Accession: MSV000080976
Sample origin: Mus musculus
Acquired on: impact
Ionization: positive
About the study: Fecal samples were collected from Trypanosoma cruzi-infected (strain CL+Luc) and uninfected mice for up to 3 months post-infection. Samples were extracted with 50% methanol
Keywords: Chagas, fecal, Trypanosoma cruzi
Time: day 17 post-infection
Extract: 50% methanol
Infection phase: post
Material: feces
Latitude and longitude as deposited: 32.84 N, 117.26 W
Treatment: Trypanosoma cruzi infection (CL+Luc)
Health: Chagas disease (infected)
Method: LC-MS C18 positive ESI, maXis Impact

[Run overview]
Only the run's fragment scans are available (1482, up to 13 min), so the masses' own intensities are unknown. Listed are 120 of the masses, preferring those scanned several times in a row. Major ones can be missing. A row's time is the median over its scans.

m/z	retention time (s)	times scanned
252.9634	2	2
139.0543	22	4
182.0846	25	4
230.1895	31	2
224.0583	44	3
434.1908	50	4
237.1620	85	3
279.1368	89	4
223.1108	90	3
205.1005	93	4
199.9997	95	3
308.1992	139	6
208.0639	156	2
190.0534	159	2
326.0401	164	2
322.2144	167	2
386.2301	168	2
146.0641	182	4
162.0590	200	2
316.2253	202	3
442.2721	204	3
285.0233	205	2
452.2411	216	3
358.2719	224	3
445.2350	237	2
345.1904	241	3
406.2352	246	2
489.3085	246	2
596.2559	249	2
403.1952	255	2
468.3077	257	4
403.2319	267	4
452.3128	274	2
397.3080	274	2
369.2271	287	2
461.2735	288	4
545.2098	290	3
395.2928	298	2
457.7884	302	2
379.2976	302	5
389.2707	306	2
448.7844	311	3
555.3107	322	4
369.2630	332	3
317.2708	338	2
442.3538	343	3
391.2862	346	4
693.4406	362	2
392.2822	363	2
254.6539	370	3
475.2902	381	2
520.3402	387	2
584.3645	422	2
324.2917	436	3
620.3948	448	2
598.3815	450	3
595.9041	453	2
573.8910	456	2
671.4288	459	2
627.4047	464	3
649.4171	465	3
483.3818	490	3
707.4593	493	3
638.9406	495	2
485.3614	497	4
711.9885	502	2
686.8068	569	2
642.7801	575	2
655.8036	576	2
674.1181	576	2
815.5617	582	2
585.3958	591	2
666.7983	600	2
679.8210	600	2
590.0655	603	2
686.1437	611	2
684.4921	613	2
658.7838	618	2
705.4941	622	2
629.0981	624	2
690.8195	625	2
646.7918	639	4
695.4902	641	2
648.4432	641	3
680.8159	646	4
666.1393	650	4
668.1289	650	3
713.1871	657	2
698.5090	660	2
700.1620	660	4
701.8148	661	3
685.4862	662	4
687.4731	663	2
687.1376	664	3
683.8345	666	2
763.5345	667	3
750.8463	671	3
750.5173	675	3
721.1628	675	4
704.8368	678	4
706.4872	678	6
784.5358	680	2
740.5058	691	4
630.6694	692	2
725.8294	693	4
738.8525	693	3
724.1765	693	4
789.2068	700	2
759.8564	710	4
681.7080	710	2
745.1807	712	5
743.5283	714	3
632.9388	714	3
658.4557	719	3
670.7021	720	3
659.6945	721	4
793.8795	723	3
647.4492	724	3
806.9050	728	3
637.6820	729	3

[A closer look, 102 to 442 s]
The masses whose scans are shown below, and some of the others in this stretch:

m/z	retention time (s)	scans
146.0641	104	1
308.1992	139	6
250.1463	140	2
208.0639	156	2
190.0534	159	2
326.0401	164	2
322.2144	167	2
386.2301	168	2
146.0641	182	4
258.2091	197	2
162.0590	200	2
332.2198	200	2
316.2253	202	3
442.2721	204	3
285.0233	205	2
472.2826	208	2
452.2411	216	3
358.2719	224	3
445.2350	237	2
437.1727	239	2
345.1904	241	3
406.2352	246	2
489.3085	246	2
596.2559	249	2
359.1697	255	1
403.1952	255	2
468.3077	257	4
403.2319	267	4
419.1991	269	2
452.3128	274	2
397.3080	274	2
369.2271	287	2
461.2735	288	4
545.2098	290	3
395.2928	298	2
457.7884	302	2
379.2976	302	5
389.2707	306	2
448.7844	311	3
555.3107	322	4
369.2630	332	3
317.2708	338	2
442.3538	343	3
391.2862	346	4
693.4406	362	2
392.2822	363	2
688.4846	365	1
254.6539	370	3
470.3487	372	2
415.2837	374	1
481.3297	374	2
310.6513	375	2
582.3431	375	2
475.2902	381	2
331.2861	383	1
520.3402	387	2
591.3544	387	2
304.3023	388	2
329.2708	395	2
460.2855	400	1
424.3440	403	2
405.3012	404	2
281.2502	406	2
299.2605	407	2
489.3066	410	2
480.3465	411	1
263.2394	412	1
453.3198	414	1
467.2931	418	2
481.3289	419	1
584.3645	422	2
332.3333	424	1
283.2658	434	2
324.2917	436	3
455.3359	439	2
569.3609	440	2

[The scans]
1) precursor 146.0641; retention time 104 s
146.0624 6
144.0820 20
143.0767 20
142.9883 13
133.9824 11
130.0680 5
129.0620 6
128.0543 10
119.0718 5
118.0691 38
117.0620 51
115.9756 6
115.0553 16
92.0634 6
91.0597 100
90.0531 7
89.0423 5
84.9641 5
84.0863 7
Best ion formula, uncertain: C6H12NOS+. This spectrum alone may not be enough to confirm it. Much of the strong signal is not assigned to this ion.

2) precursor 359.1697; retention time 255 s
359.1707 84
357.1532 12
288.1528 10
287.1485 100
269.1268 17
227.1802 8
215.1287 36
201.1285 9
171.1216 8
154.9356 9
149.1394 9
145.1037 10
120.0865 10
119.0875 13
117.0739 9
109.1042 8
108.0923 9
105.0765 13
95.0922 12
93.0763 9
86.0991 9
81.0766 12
Formula: undetermined. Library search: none.

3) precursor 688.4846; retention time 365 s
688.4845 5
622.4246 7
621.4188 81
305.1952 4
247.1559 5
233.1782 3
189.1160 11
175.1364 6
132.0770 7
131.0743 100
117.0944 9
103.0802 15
The ion is C33H70NO13+. This scan alone may not settle the call.
Assigned peaks:
m/z 189.1160 C12H15NO+•
m/z 247.1559 C12H23O5+
m/z 305.1952 C22H25O+
m/z 688.4845 C33H70NO13+ (precursor)

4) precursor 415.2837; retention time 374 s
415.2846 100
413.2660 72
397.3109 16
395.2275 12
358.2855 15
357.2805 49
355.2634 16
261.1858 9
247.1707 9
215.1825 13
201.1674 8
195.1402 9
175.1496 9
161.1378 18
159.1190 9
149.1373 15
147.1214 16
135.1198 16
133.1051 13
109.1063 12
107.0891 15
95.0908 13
The ion is C24H40NaO4+. This scan alone may not settle the call.

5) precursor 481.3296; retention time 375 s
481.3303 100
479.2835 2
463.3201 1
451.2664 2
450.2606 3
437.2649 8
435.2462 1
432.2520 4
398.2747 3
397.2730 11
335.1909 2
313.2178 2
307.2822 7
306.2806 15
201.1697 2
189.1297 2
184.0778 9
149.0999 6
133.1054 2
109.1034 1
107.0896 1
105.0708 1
Formula: undetermined. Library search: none.

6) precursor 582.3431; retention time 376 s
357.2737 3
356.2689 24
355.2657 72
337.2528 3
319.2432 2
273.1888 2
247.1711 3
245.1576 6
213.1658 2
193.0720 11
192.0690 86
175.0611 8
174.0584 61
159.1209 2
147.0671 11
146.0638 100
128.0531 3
The ion is C34H48NO7+. This scan alone may not settle the call. Much of the strong signal is not assigned to this ion.

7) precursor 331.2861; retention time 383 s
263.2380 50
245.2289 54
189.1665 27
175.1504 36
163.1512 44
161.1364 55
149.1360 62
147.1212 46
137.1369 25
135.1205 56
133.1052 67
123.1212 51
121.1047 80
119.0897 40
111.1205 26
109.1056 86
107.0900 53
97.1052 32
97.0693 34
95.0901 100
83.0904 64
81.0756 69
Ion C19H39O4+, likely [M+H]+ of C19H38O4; structure open. Much of the strong signal is not assigned to this ion.

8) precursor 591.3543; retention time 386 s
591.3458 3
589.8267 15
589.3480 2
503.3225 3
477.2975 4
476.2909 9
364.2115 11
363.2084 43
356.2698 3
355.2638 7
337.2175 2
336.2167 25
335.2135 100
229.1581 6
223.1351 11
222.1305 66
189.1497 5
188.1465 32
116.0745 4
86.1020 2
Best ion formula, uncertain: C34H47N4O5+.
Assigned peaks:
m/z 188.1465 C13H18N+
m/z 222.1305 C16H16N+
m/z 229.1581 C11H21N2O3+
m/z 355.2638 C19H35N2O4+
m/z 477.2975 C33H37N2O+

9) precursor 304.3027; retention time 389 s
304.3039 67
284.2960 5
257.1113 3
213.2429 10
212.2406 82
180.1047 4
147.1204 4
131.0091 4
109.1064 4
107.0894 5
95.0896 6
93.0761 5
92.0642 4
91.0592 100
The ion is C21H38N+. This scan alone may not settle the call.

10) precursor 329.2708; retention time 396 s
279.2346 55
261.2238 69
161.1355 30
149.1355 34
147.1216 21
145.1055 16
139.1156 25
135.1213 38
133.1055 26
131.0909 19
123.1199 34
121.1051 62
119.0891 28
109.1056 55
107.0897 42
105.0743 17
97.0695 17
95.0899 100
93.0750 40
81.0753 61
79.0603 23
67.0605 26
The ion is C19H37O4+. Much of the strong signal is not assigned to this ion.

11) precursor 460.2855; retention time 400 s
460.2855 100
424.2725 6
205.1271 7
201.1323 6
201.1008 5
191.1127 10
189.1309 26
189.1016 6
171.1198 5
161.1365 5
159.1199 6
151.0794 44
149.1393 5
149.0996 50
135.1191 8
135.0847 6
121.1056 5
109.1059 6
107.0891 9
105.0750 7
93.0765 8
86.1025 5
Formula: undetermined. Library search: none.

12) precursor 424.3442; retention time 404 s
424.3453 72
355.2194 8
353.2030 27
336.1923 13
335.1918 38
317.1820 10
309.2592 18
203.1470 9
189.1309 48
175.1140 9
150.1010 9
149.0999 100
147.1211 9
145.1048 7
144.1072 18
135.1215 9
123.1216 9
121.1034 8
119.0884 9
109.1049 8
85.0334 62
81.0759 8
Best ion formula, uncertain: C25H46NO4+. This scan alone may not settle the call. Much of the strong signal is not assigned to this ion.

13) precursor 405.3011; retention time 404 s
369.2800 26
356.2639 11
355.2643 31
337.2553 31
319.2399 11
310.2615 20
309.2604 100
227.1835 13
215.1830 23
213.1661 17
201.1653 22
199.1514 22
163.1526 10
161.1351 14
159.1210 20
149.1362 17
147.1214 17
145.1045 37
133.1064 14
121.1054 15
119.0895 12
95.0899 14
The ion is C25H41O4+. This scan alone may not settle the call.

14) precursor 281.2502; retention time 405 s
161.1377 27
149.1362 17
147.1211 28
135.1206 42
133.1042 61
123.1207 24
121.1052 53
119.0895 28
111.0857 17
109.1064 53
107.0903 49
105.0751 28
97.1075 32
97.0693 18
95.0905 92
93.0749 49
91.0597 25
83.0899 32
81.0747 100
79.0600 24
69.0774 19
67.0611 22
The ion is C18H33O2+. Much of the strong signal is not assigned to this ion.

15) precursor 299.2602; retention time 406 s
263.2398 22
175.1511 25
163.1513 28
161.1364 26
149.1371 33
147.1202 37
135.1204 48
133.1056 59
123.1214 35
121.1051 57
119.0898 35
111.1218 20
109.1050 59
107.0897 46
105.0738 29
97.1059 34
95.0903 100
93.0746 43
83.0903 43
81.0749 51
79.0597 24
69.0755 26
The ion is C18H35O3+. This scan alone may not settle the call. Much of the strong signal is not assigned to this ion.

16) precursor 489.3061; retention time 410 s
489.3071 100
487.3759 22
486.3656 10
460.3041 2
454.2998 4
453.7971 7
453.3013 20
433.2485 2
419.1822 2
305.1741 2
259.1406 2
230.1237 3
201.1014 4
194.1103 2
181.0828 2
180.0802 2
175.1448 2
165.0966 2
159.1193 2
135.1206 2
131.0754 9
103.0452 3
Neutral losses: C4H8 to 433.2485. Formula: undetermined. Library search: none.

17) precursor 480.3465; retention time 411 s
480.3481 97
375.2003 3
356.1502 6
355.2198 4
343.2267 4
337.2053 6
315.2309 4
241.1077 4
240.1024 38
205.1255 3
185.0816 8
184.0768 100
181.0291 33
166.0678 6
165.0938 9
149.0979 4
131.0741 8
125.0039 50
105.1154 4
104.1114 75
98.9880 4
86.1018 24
Ion C24H51NO6P+, likely [M+H]+ of C24H50NO6P; structure open.

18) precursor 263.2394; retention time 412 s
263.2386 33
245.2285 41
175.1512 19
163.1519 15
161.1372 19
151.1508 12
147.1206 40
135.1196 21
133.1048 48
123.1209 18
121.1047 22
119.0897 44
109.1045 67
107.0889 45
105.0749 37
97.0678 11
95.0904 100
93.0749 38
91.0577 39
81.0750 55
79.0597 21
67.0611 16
Best ion formula, uncertain: C18H31O+. This scan alone may not settle the call. Much of the strong signal is not assigned to this ion.

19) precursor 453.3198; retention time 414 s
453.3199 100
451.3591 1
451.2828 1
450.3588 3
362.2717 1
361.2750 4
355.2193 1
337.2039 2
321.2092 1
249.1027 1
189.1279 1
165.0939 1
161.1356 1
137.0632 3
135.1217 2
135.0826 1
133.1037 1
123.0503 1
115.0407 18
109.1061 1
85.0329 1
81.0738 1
Formula: undetermined. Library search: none.

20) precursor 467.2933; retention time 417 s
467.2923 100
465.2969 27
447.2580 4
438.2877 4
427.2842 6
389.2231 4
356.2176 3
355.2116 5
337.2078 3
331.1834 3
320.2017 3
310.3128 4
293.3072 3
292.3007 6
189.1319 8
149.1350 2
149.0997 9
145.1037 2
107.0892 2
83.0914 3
Formula: undetermined. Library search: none.

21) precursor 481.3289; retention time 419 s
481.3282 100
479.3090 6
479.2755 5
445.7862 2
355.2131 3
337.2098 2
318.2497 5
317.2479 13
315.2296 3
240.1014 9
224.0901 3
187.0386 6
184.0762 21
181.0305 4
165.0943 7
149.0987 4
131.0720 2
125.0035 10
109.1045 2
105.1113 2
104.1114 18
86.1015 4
Formula: undetermined. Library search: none.

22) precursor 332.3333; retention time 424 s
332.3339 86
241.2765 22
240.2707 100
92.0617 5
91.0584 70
Likely Benzyl-dimethyl-tetradecylammonium, CCCCCCCCCCCCCC[N+](C)(C)Cc1ccccc1 or a close isomer (C23H42N, [M]+). Class: Benzene and substituted derivatives. This scan alone may not settle the call.
Assigned peaks:
m/z 240.2707 C16H34N+
m/z 332.3339 C23H42N+ (precursor)

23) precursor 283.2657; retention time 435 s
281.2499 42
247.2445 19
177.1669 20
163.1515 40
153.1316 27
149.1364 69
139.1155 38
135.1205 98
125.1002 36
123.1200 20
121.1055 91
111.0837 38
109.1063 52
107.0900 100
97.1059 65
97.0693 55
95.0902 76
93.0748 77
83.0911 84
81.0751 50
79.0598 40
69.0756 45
The ion is C18H35O2+. This scan alone may not settle the call. Much of the strong signal is not assigned to this ion.

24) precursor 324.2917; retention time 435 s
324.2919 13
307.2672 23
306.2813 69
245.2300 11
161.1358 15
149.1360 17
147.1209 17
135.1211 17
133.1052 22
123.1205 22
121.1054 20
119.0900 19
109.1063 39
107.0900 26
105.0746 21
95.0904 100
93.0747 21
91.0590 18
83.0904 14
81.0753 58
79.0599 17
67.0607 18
The ion is C20H38NO2+. This scan alone may not settle the call. Much of the strong signal is not assigned to this ion.

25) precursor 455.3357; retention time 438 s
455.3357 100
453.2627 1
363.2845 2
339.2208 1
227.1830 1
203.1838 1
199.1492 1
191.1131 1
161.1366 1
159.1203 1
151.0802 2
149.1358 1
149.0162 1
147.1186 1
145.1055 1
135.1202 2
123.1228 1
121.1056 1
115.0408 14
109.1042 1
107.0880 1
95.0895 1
Formula: undetermined. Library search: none.

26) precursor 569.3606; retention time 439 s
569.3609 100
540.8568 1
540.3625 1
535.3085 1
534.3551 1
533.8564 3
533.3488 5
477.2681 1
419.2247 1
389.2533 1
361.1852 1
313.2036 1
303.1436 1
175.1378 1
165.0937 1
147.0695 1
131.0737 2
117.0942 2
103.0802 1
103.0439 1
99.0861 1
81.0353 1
Formula: undetermined. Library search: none.

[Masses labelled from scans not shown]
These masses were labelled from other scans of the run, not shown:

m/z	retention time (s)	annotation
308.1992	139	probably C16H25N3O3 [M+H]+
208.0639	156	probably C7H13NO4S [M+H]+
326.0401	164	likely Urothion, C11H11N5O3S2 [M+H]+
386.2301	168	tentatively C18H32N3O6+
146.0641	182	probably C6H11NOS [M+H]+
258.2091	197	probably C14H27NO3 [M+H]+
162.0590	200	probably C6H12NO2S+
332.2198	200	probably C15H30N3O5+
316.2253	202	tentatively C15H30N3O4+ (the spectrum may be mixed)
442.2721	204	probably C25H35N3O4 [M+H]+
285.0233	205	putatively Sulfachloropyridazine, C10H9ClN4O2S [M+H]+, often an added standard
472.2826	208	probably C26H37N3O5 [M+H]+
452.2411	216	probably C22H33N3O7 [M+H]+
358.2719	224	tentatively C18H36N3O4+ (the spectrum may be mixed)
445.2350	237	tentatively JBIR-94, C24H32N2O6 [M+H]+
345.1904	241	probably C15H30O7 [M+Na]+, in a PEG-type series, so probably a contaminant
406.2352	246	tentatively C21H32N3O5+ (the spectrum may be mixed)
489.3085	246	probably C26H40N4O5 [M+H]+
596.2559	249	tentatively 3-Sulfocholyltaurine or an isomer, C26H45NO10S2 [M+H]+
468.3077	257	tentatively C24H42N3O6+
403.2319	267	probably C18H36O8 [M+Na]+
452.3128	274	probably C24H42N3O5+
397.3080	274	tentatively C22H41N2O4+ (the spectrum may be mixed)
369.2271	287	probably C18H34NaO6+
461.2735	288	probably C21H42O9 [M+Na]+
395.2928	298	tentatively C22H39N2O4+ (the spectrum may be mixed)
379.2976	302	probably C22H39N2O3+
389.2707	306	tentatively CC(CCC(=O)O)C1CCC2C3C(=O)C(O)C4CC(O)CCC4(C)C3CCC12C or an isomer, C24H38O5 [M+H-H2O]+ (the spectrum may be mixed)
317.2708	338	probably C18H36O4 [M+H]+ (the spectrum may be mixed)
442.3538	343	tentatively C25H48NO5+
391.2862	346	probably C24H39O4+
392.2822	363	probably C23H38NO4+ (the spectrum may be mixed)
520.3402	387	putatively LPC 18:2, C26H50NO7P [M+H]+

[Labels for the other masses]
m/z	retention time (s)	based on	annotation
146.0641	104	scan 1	tentatively C6H12NOS+ (the spectrum may be mixed)
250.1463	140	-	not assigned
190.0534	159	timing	probably [M+H-H2O]+ of the molecule that gives 208.0639 (C7H13NO4S)
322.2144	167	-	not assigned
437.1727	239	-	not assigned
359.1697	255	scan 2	not assigned
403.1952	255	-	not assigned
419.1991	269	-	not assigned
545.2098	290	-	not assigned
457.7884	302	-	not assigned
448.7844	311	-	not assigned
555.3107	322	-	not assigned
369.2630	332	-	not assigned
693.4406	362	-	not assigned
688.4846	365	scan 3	probably C33H70NO13+
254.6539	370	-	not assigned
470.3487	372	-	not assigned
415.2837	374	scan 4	probably C24H40NaO4+
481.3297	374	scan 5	not assigned
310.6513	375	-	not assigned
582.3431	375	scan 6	probably C34H48NO7+ (the spectrum may be mixed)
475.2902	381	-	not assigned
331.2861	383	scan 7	probably C19H38O4 [M+H]+ (the spectrum may be mixed)
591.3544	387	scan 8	tentatively C34H47N4O5+
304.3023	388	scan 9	probably C21H38N+
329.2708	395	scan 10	probably C19H37O4+ (the spectrum may be mixed)
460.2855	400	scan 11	not assigned
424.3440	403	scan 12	tentatively C25H46NO4+ (the spectrum may be mixed)
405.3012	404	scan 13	probably C25H41O4+
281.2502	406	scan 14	probably C18H33O2+ (the spectrum may be mixed)
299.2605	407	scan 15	probably C18H35O3+ (the spectrum may be mixed)
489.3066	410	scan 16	not assigned
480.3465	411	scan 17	probably C24H50NO6P [M+H]+
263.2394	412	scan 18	tentatively C18H31O+ (the spectrum may be mixed)
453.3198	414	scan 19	not assigned
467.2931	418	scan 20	not assigned
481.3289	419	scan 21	not assigned
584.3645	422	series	probably an ethoxylated polymer, in a series 44.026 Da apart in neutral mass
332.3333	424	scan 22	likely Benzyl-dimethyl-tetradecylammonium or an isomer, C23H42N [M]+, usually a lab contaminant
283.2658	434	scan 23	probably C18H35O2+ (the spectrum may be mixed)
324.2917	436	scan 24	probably C20H38NO2+ (the spectrum may be mixed)
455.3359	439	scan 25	not assigned
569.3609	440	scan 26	not assigned

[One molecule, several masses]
- At 156 s, 2 masses probably come from one molecule, C7H13NO4S: 208.0639 [M+H]+ and 190.0534 [M+H-H2O]+.